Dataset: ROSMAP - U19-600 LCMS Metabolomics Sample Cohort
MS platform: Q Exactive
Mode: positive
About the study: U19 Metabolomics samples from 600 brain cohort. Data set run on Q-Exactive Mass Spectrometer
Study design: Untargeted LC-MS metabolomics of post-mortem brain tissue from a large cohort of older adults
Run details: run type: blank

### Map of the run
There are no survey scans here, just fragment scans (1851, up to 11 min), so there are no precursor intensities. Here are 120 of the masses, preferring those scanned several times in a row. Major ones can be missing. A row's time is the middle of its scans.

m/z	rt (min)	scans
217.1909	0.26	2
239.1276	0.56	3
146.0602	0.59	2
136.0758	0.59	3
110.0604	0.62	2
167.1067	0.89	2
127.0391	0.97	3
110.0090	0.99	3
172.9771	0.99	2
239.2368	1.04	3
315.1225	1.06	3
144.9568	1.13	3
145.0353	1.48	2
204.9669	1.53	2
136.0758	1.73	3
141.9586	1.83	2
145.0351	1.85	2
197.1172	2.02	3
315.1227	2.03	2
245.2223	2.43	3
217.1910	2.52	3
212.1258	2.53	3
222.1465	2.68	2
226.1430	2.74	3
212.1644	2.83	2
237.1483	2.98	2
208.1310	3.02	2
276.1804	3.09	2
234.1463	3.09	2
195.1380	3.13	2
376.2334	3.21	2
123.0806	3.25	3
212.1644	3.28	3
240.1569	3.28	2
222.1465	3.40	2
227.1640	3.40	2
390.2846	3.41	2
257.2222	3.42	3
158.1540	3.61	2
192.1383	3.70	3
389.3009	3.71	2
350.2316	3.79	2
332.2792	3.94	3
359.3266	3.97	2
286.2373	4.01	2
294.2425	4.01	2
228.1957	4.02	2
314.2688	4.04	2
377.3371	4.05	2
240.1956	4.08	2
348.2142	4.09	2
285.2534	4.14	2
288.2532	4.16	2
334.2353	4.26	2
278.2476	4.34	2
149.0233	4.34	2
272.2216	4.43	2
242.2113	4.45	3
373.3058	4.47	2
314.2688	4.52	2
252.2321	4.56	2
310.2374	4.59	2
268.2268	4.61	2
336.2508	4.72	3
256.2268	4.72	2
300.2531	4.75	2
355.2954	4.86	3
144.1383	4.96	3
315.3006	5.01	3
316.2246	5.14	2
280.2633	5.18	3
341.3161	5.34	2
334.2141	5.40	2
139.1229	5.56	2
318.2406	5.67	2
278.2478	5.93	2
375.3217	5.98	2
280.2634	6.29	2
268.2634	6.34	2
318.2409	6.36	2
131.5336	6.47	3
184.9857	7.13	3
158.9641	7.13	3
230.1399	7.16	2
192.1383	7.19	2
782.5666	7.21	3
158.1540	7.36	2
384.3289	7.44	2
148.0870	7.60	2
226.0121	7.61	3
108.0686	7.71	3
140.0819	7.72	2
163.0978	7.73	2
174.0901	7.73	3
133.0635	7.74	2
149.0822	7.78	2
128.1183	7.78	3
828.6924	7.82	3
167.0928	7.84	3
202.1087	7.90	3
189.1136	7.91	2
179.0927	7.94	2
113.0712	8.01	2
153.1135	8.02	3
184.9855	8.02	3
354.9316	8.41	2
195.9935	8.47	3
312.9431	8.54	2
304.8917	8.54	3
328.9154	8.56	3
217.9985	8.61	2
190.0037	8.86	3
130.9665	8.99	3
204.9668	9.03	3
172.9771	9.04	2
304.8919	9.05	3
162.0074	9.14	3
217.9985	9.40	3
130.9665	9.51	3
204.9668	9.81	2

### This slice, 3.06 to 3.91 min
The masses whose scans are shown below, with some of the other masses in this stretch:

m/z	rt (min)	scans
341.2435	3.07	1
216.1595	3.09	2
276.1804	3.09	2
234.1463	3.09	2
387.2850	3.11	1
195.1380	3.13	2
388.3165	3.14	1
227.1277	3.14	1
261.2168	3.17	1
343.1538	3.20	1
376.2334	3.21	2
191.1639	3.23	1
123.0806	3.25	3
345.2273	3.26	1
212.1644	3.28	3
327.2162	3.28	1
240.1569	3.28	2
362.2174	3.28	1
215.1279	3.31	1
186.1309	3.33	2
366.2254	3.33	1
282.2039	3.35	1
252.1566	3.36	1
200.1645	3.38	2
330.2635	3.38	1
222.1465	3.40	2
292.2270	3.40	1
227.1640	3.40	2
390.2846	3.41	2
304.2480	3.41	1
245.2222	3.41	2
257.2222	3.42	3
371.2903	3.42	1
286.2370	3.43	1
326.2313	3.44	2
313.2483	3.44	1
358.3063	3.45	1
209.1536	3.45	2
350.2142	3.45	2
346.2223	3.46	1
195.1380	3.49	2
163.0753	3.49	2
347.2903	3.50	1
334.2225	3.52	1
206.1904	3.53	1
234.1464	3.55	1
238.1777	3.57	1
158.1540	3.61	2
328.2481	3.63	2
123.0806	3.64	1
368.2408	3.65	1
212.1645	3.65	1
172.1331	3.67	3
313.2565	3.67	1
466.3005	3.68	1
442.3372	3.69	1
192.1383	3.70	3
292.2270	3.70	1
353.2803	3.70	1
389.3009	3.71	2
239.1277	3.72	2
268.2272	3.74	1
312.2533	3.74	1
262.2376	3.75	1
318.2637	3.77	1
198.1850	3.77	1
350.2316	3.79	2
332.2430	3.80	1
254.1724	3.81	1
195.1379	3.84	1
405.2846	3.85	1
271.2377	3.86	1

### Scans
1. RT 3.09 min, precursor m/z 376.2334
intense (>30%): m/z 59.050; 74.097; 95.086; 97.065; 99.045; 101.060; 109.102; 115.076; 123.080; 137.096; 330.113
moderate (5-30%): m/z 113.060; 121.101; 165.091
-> The ion is C18H34NO7+. Estimated probability 0.98.
Peak formulas, by exact mass: 59.050 C3H7O+ | 95.086 C7H11+ | 97.065 C6H9O+ | 99.045 C5H7O2+ | 101.060 C5H9O2+ | 109.102 C8H13+ | 113.060 C6H9O2+ | 115.076 C6H11O2+ | 123.080 C8H11O+ | 137.096 C9H13O+ | 165.091 C10H13O2+

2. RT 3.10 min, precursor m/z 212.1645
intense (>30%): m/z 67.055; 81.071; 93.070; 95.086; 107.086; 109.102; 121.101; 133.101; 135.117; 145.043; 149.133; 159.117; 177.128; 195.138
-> The ion is C12H22NO2+. Estimated probability 0.99.
Peak formulas, by exact mass: 67.055 C5H7+ (C7H15NO2 lost) | 81.071 C6H9+ (C6H13NO2 lost) | 93.070 C7H9+ (C5H13NO2 lost) | 95.086 C7H11+ (C5H11NO2 lost) | 107.086 C8H11+ (C4H11NO2 lost) | 109.102 C8H13+ (C4H9NO2 lost) | 133.101 C10H13+ | 135.117 C10H15+ (C2H7NO2 lost) | 149.133 C11H17+ (CH5NO2 lost) | 159.117 C12H15+ (2 H2O + NH3 lost) | 177.128 C12H17O+ (H2O + NH3 lost) | 195.138 C12H19O2+ (NH3 lost)

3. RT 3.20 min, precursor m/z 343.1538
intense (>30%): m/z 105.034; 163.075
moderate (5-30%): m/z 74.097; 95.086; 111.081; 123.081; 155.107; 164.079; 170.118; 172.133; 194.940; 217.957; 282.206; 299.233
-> [M+H]+ of C20H22O5; probably Di(propylene glycol) dibenzoate, CC(COCC(C)OC(=O)c1ccccc1)OC(=O)c1ccccc1 or a near isomer. Estimated probability 0.75.
Peak formulas, by exact mass: 95.086 C7H11+ | 105.034 C7H5O+ | 111.081 C7H11O+ | 123.081 C8H11O+ | 155.107 C9H15O2+ (C11H8O3 lost) | 163.075 C10H11O2+ (C10H12O3 lost)
Chance of each structure for C20H22O5 [M+H]+: Di(propylene glycol) dibenzoate, CC(COCC(C)OC(=O)c1ccccc1)OC(=O)c1ccccc1, p=0.43 | 3-(3-benzoyloxypropoxy)propyl benzoate, O=C(OCCCOCCCOC(=O)c1ccccc1)c1ccccc1, p=0.10 | 2-(2-benzoyloxypropoxy)propyl benzoate, CC(COC(=O)c1ccccc1)OCC(C)OC(=O)c1ccccc1, p=0.08 | 3-(2-benzoyloxypropoxy)propyl benzoate, CC(COCCCOC(=O)c1ccccc1)OC(=O)c1ccccc1, p=0.04 | other, p=0.35

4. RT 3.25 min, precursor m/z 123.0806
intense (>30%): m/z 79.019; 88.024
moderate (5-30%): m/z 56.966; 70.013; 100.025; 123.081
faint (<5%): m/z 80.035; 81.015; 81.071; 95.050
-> C8H11O+; most likely C8H10O as [M+H]+. No structure assigned. Estimated probability 0.99.
Peak formulas, by exact mass: 79.019 C5H3O+ (C3H8 lost) | 95.050 C6H7O+ (C2H4 lost) | 123.081 C8H11O+ (precursor)

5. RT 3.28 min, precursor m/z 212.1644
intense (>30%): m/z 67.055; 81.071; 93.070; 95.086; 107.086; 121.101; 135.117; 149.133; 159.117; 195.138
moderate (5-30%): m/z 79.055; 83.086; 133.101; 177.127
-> The ion is C12H22NO2+. Estimated probability 1.00.
Peak formulas, by exact mass: 67.055 C5H7+ (C7H15NO2 lost) | 79.055 C6H7+ (C6H15NO2 lost) | 81.071 C6H9+ (C6H13NO2 lost) | 83.086 C6H11+ (C6H11NO2 lost) | 93.070 C7H9+ (C5H13NO2 lost) | 95.086 C7H11+ (C5H11NO2 lost) | 107.086 C8H11+ (C4H11NO2 lost) | 133.101 C10H13+ | 135.117 C10H15+ (C2H7NO2 lost) | 149.133 C11H17+ (CH5NO2 lost) | 159.117 C12H15+ (2 H2O + NH3 lost) | 177.127 C12H17O+ (H2O + NH3 lost) | 195.138 C12H19O2+ (NH3 lost)

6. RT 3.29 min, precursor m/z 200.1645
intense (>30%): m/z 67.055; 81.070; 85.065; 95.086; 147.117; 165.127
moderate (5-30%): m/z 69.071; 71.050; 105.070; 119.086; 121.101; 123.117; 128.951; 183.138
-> The ion is C11H22NO2+. Estimated probability 0.96.
Peak formulas, by exact mass: 67.055 C5H7+ (C6H15NO2 lost) | 69.071 C5H9+ (C6H13NO2 lost) | 71.050 C4H7O+ (C7H15NO lost) | 81.070 C6H9+ (C5H13NO2 lost) | 85.065 C5H9O+ (C6H13NO lost) | 95.086 C7H11+ (C4H11NO2 lost) | 105.070 C8H9+ | 119.086 C9H11+ | 123.117 C9H15+ (C2H7NO2 lost) | 147.117 C11H15+ (2 H2O + NH3 lost) | 165.127 C11H17O+ (H2O + NH3 lost) | 183.138 C11H19O2+ (NH3 lost)

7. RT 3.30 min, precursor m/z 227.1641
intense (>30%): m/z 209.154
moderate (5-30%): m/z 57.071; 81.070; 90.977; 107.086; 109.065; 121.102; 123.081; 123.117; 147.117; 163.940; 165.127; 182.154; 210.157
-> C13H23O3+; most likely C13H22O3 as [M+H]+. No structure assigned. Estimated probability 0.90.
Peak formulas, by exact mass: 57.071 C4H9+ (C9H14O3 lost) | 81.070 C6H9+ (C7H14O3 lost) | 107.086 C8H11+ (C5H12O3 lost) | 109.065 C7H9O+ (C6H14O2 lost) | 123.081 C8H11O+ (C5H12O2 lost) | 123.117 C9H15+ (C4H8O3 lost) | 147.117 C11H15+ | 165.127 C11H17O+ (C2H6O2 lost) | 209.154 C13H21O2+ (H2O lost)

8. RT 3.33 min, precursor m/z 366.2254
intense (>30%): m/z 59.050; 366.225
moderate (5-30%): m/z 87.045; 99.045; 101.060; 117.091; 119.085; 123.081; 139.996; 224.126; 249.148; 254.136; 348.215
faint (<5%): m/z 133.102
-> Best ion formula, uncertain: C18H33NNaO5+. Another ion of the same compound would help confirm this. Estimated probability 0.84.
Peak formulas, by exact mass: 59.050 C3H7O+ | 87.045 C4H7O2+ | 99.045 C5H7O2+ | 101.060 C5H9O2+ | 117.091 C6H13O2+ | 119.085 C9H11+ | 123.081 C8H11O+ | 133.102 C10H13+ | 139.996 C3H3NNaO4+ | 224.126 C10H19NNaO3+ (C8H14O2 lost) | 254.136 C11H21NNaO4+ (C7H12O lost) | 348.215 C18H31NNaO4+ (H2O lost) | 366.225 C18H33NNaO5+ (precursor)

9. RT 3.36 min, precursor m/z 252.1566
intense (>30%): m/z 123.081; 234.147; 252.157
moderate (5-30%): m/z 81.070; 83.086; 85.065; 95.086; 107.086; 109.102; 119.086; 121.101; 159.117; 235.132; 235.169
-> The ion is C12H23NNaO3+. Another ion of the same compound would help confirm this. Estimated probability 0.97.
Peak formulas, by exact mass: 81.070 C6H9+ (C6H14NNaO3 lost) | 83.086 C6H11+ (C6H12NNaO3 lost) | 85.065 C5H9O+ (C7H14NNaO2 lost) | 95.086 C7H11+ (C5H12NNaO3 lost) | 107.086 C8H11+ | 109.102 C8H13+ (C4H10NNaO3 lost) | 119.086 C9H11+ | 123.081 C8H11O+ | 159.117 C12H15+ | 234.147 C12H21NNaO2+ (H2O lost) | 252.157 C12H23NNaO3+ (precursor)

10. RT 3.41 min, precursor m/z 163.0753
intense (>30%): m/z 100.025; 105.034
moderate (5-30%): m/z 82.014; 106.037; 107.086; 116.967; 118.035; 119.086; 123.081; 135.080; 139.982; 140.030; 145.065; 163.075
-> The ion is C10H11O2+. Estimated probability 0.94.
Peak formulas, by exact mass: 105.034 C7H5O+ (C3H6O lost) | 107.086 C8H11+ (C2O2 lost) | 119.086 C9H11+ (CO2 lost) | 135.080 C9H11O+ (CO lost) | 145.065 C10H9O+ (H2O lost) | 163.075 C10H11O2+ (precursor)
Chance of each structure: 3-hydroxypropyl benzoate, O=C(OCCCO)c1ccccc1 as [M+H-H2O]+, p=0.05 | Benzoylacetone, CC(=O)CC(=O)c1ccccc1 as [M+H]+, p=0.05 | Allyl benzoate, C=CCOC(=O)c1ccccc1 as [M+H]+, p=0.04 | other, p=0.86

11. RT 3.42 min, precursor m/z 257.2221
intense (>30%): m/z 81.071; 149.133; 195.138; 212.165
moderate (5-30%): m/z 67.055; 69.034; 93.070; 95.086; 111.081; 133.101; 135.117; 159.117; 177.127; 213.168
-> The ion is C14H29N2O2+. Another ion of the same compound would help confirm this. Estimated probability 0.95.
Peak formulas, by exact mass: 67.055 C5H7+ (C9H22N2O2 lost) | 69.034 C4H5O+ (C10H24N2O lost) | 81.071 C6H9+ (C8H20N2O2 lost) | 93.070 C7H9+ | 95.086 C7H11+ (C7H18N2O2 lost) | 111.081 C7H11O+ (C7H18N2O lost) | 133.101 C10H13+ | 135.117 C10H15+ | 149.133 C11H17+ | 212.165 C12H22NO2+ (C2H7N lost)

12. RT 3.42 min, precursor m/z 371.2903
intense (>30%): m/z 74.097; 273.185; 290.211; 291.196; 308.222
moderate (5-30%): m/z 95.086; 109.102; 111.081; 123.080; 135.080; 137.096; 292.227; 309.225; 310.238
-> Best ion formula, uncertain: C20H39N2O4+. Estimated probability 0.58.
Peak formulas, by exact mass: 74.097 C4H12N+ | 95.086 C7H11+ | 109.102 C8H13+ | 111.081 C7H11O+ | 123.080 C8H11O+ | 135.080 C9H11O+ | 137.096 C9H13O+ | 310.238 C18H32NO3+ (C2H7NO lost)

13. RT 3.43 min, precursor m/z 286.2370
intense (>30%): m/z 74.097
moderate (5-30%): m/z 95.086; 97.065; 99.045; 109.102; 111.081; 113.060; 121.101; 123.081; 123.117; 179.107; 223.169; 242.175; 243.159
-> Best ion formula, uncertain: C16H32NO3+. Estimated probability 0.59.
Peak formulas, by exact mass: 74.097 C4H12N+ | 95.086 C7H11+ (C9H21NO3 lost) | 97.065 C6H9O+ (C10H23NO2 lost) | 99.045 C5H7O2+ (C11H25NO lost) | 109.102 C8H13+ (C8H19NO3 lost) | 111.081 C7H11O+ (C9H21NO2 lost) | 113.060 C6H9O2+ (C10H23NO lost) | 123.081 C8H11O+ | 123.117 C9H15+ (C7H17NO3 lost) | 223.169 C14H23O2+ | 242.175 C13H24NO3+ (C3H8 lost)

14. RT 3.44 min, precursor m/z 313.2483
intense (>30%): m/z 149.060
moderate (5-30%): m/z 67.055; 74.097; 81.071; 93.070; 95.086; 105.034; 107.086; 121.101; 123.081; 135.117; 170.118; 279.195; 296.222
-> The ion is C17H33N2O3+. Estimated probability 0.96.
Peak formulas, by exact mass: 67.055 C5H7+ | 74.097 C4H12N+ | 81.071 C6H9+ | 93.070 C7H9+ | 95.086 C7H11+ | 105.034 C7H5O+ | 107.086 C8H11+ | 123.081 C8H11O+ (C9H22N2O2 lost) | 135.117 C10H15+ (C7H18N2O3 lost) | 149.060 C9H9O2+ | 170.118 C9H16NO2+ (C8H17NO lost)

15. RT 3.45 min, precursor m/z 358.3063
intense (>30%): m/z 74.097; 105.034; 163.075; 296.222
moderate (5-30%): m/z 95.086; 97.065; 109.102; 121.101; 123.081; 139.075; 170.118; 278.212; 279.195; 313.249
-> Mass differences fit C2H7N to 313.249. Low-mass fragments fit 170.118 C9H16NO2+, 123.081 C8H11O+, 109.102 C8H13+, 97.065 C6H9O+, 95.086 C7H11+, 74.097 C4H12N+. No formula scored well. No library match.

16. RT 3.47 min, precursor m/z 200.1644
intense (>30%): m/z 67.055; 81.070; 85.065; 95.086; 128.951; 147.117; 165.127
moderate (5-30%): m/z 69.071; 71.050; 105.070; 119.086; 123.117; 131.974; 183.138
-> The ion is C11H22NO2+. Estimated probability 0.96.
Peak formulas, by exact mass: 67.055 C5H7+ (C6H15NO2 lost) | 69.071 C5H9+ (C6H13NO2 lost) | 71.050 C4H7O+ (C7H15NO lost) | 81.070 C6H9+ (C5H13NO2 lost) | 85.065 C5H9O+ (C6H13NO lost) | 95.086 C7H11+ (C4H11NO2 lost) | 105.070 C8H9+ | 119.086 C9H11+ | 123.117 C9H15+ (C2H7NO2 lost) | 147.117 C11H15+ (2 H2O + NH3 lost) | 165.127 C11H17O+ (H2O + NH3 lost) | 183.138 C11H19O2+ (NH3 lost)

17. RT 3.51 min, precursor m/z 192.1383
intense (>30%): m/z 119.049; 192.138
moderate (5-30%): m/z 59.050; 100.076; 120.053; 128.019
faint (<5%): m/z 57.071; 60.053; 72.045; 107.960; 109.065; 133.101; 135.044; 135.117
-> The ion is C12H18NO+. Estimated probability 1.00.
Peak formulas, by exact mass: 59.050 C3H7O+ (C9H11N lost) | 100.076 C5H10NO+ (C7H8 lost) | 119.049 C8H7O+ (C4H11N lost) | 135.117 C10H15+ (C2H3NO lost) | 192.138 C12H18NO+ (precursor)

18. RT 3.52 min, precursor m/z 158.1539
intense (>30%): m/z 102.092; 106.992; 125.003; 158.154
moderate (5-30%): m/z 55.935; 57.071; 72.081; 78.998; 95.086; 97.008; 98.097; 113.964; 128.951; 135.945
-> The ion is C9H20NO+.

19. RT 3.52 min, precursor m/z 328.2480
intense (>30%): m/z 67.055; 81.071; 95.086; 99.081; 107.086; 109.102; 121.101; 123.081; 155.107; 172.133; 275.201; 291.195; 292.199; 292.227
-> The ion is C18H34NO4+. Estimated probability 1.00.
Peak formulas, by exact mass: 67.055 C5H7+ | 81.071 C6H9+ | 95.086 C7H11+ | 99.081 C6H11O+ | 107.086 C8H11+ | 109.102 C8H13+ | 123.081 C8H11O+ | 155.107 C9H15O2+ (C9H19NO2 lost) | 172.133 C9H18NO2+ (C9H16O2 lost) | 275.201 C18H27O2+ (2 H2O + NH3 lost)

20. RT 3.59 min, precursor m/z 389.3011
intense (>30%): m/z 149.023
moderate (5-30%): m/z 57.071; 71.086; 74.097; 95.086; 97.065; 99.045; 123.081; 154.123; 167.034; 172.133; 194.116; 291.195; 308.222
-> Low-mass fragments fit 172.133 C9H18NO2+, 154.123 C9H16NO+, 149.023 C8H5O3+, 123.081 C8H11O+, 99.045 C5H7O2+, 97.065 C6H9O+, 95.086 C7H11+, 74.097 C4H12N+, 71.086 C5H11+. No formula scored well. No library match.

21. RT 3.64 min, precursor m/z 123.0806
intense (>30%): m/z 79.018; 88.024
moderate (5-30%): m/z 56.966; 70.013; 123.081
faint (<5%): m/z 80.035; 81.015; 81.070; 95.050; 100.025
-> C8H11O+; most likely C8H10O as [M+H]+. No structure assigned. Estimated probability 0.99.
Peak formulas, by exact mass: 79.018 C5H3O+ (C3H8 lost) | 81.070 C6H9+ (C2H2O lost) | 123.081 C8H11O+ (precursor)

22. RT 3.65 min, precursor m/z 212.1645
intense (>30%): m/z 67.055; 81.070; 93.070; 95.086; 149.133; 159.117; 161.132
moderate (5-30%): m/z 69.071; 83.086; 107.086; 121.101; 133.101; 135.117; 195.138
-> The ion is C12H22NO2+. Estimated probability 0.99.
Peak formulas, by exact mass: 67.055 C5H7+ (C7H15NO2 lost) | 69.071 C5H9+ (C7H13NO2 lost) | 81.070 C6H9+ (C6H13NO2 lost) | 83.086 C6H11+ (C6H11NO2 lost) | 93.070 C7H9+ (C5H13NO2 lost) | 95.086 C7H11+ (C5H11NO2 lost) | 107.086 C8H11+ (C4H11NO2 lost) | 133.101 C10H13+ | 135.117 C10H15+ (C2H7NO2 lost) | 149.133 C11H17+ (CH5NO2 lost) | 159.117 C12H15+ (2 H2O + NH3 lost) | 195.138 C12H19O2+ (NH3 lost)

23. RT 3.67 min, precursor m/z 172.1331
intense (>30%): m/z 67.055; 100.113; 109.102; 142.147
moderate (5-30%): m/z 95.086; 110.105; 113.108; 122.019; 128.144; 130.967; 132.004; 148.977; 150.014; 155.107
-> The ion is C9H18NO2+. Estimated probability 1.00.
Peak formulas, by exact mass: 67.055 C5H7+ (C4H11NO2 lost) | 95.086 C7H11+ (C2H7NO2 lost) | 109.102 C8H13+ (CH5NO2 lost) | 155.107 C9H15O2+ (NH3 lost)

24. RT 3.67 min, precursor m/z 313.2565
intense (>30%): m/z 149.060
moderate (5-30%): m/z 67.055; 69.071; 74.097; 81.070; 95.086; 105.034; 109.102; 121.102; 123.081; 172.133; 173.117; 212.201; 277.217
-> The ion is C18H34NO3+. The selected precursor is its M+1 isotope peak. Estimated probability 0.98.

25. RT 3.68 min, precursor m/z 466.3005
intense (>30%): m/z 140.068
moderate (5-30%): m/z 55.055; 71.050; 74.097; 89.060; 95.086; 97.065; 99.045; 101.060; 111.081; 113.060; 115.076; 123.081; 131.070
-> Low-mass fragments fit 131.070 C6H11O3+, 123.081 C8H11O+, 115.076 C6H11O2+, 113.060 C6H9O2+, 111.081 C7H11O+, 101.060 C5H9O2+, 99.045 C5H7O2+, 97.065 C6H9O+, 95.086 C7H11+, 89.060 C4H9O2+, 74.097 C4H12N+, 71.050 C4H7O+. No formula scored well. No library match.

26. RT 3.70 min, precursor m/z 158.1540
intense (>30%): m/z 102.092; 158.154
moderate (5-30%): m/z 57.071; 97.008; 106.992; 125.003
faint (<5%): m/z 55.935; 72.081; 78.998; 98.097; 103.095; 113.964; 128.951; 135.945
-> The ion is C9H20NO+. Estimated probability 1.00.
Peak formulas, by exact mass: 57.071 C4H9+ (C5H11NO lost) | 72.081 C4H10N+ (C5H10O lost) | 98.097 C6H12N+ (C3H8O lost) | 102.092 C5H12NO+ (C4H8 lost) | 158.154 C9H20NO+ (precursor)

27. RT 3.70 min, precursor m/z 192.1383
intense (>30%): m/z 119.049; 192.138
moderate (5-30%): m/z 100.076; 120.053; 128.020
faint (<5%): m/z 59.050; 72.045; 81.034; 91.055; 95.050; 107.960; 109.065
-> The ion is C12H18NO+. Estimated probability 1.00.
Peak formulas, by exact mass: 81.034 C5H5O+ (C7H13N lost) | 100.076 C5H10NO+ (C7H8 lost) | 119.049 C8H7O+ (C4H11N lost) | 192.138 C12H18NO+ (precursor)

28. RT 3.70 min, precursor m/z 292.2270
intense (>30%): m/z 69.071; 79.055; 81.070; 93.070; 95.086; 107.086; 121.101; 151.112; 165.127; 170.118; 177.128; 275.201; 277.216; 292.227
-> The ion is best explained as C18H30NO2+.
Peak formulas, by exact mass: 69.071 C5H9+ | 79.055 C6H7+ | 81.070 C6H9+ | 93.070 C7H9+ (C11H21NO2 lost) | 95.086 C7H11+ (C11H19NO2 lost) | 107.086 C8H11+ (C10H19NO2 lost) | 151.112 C10H15O+ (C8H15NO lost) | 165.127 C11H17O+ (C7H13NO lost) | 170.118 C9H16NO2+ (C9H14 lost) | 177.128 C12H17O+ (C6H13NO lost) | 275.201 C18H27O2+ (NH3 lost) | 292.227 C18H30NO2+ (precursor)

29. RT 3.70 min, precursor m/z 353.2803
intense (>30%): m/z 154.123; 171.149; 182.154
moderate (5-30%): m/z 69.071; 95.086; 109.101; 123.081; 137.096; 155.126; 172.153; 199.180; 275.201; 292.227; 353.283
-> The ion is C20H37N2O3+. Estimated probability 0.98.
Peak formulas, by exact mass: 69.071 C5H9+ | 95.086 C7H11+ | 109.101 C8H13+ | 123.081 C8H11O+ | 137.096 C9H13O+ | 154.123 C9H16NO+ (C11H21NO2 lost) | 171.149 C9H19N2O+ (C11H18O2 lost) | 182.154 C11H20NO+ (C9H17NO2 lost) | 199.180 C11H23N2O+ (C9H14O2 lost) | 275.201 C18H27O2+ | 353.283 C20H37N2O3+ (precursor)

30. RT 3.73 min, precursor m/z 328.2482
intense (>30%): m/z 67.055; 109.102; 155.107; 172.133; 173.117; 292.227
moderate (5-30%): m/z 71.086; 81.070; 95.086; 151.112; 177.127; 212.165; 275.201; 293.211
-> The ion is C18H34NO4+. Estimated probability 1.00.
Peak formulas, by exact mass: 67.055 C5H7+ | 71.086 C5H11+ | 81.070 C6H9+ | 95.086 C7H11+ | 109.102 C8H13+ | 151.112 C10H15O+ (C8H19NO3 lost) | 155.107 C9H15O2+ (C9H19NO2 lost) | 172.133 C9H18NO2+ (C9H16O2 lost) | 173.117 C9H17O3+ (C9H17NO lost) | 177.127 C12H17O+ | 212.165 C12H22NO2+ (C6H12O2 lost) | 275.201 C18H27O2+ (2 H2O + NH3 lost)

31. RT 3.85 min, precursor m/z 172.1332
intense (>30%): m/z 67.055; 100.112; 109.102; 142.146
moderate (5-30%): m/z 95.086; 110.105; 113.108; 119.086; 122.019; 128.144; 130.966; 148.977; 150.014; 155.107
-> The ion is C9H18NO2+. Estimated probability 1.00.
Peak formulas, by exact mass: 67.055 C5H7+ (C4H11NO2 lost) | 95.086 C7H11+ (C2H7NO2 lost) | 109.102 C8H13+ (CH5NO2 lost) | 119.086 C9H11+ (2 H2O + NH3 lost) | 155.107 C9H15O2+ (NH3 lost)

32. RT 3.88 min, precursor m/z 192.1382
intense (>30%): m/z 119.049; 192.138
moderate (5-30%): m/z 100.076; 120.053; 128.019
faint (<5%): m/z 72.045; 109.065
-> The ion is C12H18NO+. Estimated probability 1.00.
Peak formulas, by exact mass: 100.076 C5H10NO+ (C7H8 lost) | 119.049 C8H7O+ (C4H11N lost) | 192.138 C12H18NO+ (precursor)

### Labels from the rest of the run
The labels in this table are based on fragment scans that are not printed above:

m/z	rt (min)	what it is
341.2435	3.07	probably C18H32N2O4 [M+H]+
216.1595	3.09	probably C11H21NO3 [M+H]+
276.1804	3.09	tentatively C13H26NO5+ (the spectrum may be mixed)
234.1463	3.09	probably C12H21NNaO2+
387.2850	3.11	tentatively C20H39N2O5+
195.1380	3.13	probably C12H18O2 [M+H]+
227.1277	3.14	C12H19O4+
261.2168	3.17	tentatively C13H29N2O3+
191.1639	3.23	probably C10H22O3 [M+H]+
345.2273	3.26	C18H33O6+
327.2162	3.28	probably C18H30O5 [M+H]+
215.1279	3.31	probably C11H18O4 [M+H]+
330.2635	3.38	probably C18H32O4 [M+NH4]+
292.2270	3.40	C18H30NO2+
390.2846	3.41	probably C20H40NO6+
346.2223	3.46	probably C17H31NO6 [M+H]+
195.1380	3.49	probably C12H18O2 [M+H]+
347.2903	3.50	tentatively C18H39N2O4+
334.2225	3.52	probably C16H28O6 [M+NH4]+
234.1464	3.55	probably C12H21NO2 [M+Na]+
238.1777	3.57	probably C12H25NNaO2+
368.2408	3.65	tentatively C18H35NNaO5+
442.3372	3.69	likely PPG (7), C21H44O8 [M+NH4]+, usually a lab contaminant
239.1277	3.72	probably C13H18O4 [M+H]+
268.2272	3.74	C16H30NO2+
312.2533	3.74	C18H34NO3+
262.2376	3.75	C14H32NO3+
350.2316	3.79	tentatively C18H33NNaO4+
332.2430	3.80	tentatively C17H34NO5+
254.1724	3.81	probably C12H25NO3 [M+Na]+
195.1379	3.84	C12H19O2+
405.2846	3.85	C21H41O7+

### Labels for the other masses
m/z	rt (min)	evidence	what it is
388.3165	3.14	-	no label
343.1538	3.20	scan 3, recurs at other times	likely Di(propylene glycol) dibenzoate or an isomer, C20H22O5 [M+H]+, usually a lab contaminant (perhaps background, or a peak's tail)
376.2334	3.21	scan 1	C18H34NO7+
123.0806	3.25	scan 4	probably C8H10O [M+H]+
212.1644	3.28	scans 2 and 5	C12H22NO2+
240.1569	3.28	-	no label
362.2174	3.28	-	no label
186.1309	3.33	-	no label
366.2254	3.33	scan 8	tentatively C18H33NNaO5+
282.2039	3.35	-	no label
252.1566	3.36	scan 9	probably C12H23NNaO3+
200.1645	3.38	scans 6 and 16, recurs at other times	C11H22NO2+ (perhaps background, or a peak's tail)
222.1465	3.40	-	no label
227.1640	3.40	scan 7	probably C13H22O3 [M+H]+
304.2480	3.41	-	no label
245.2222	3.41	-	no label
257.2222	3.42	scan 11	probably C14H29N2O2+
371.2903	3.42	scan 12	tentatively C20H39N2O4+
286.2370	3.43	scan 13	tentatively C16H32NO3+
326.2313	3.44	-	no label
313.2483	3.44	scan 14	C17H33N2O3+
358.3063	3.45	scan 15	no label
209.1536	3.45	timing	probably [M+H-H2O]+ of the molecule that gives 227.1640 (C13H22O3)
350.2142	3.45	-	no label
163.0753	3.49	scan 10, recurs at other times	C10H11O2+ (perhaps background, or a peak's tail)
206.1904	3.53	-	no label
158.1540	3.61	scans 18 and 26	probably C9H20NO+
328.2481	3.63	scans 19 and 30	C18H34NO4+
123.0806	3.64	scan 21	probably C8H10O [M+H]+
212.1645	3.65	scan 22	C12H22NO2+
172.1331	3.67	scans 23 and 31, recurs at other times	C9H18NO2+ (perhaps background, or a peak's tail)
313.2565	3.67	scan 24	perhaps an isotope peak of C18H34NO3+
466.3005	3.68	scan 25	no label
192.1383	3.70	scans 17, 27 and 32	C12H18NO+
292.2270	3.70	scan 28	C18H30NO2+
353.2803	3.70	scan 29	C20H37N2O3+
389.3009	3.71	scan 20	no label
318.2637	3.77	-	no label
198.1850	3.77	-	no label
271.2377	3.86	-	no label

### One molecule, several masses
- At 3.40 min, 2 masses probably come from one molecule, C13H22O3: 227.1640 [M+H]+ and 209.1536 [M+H-H2O]+.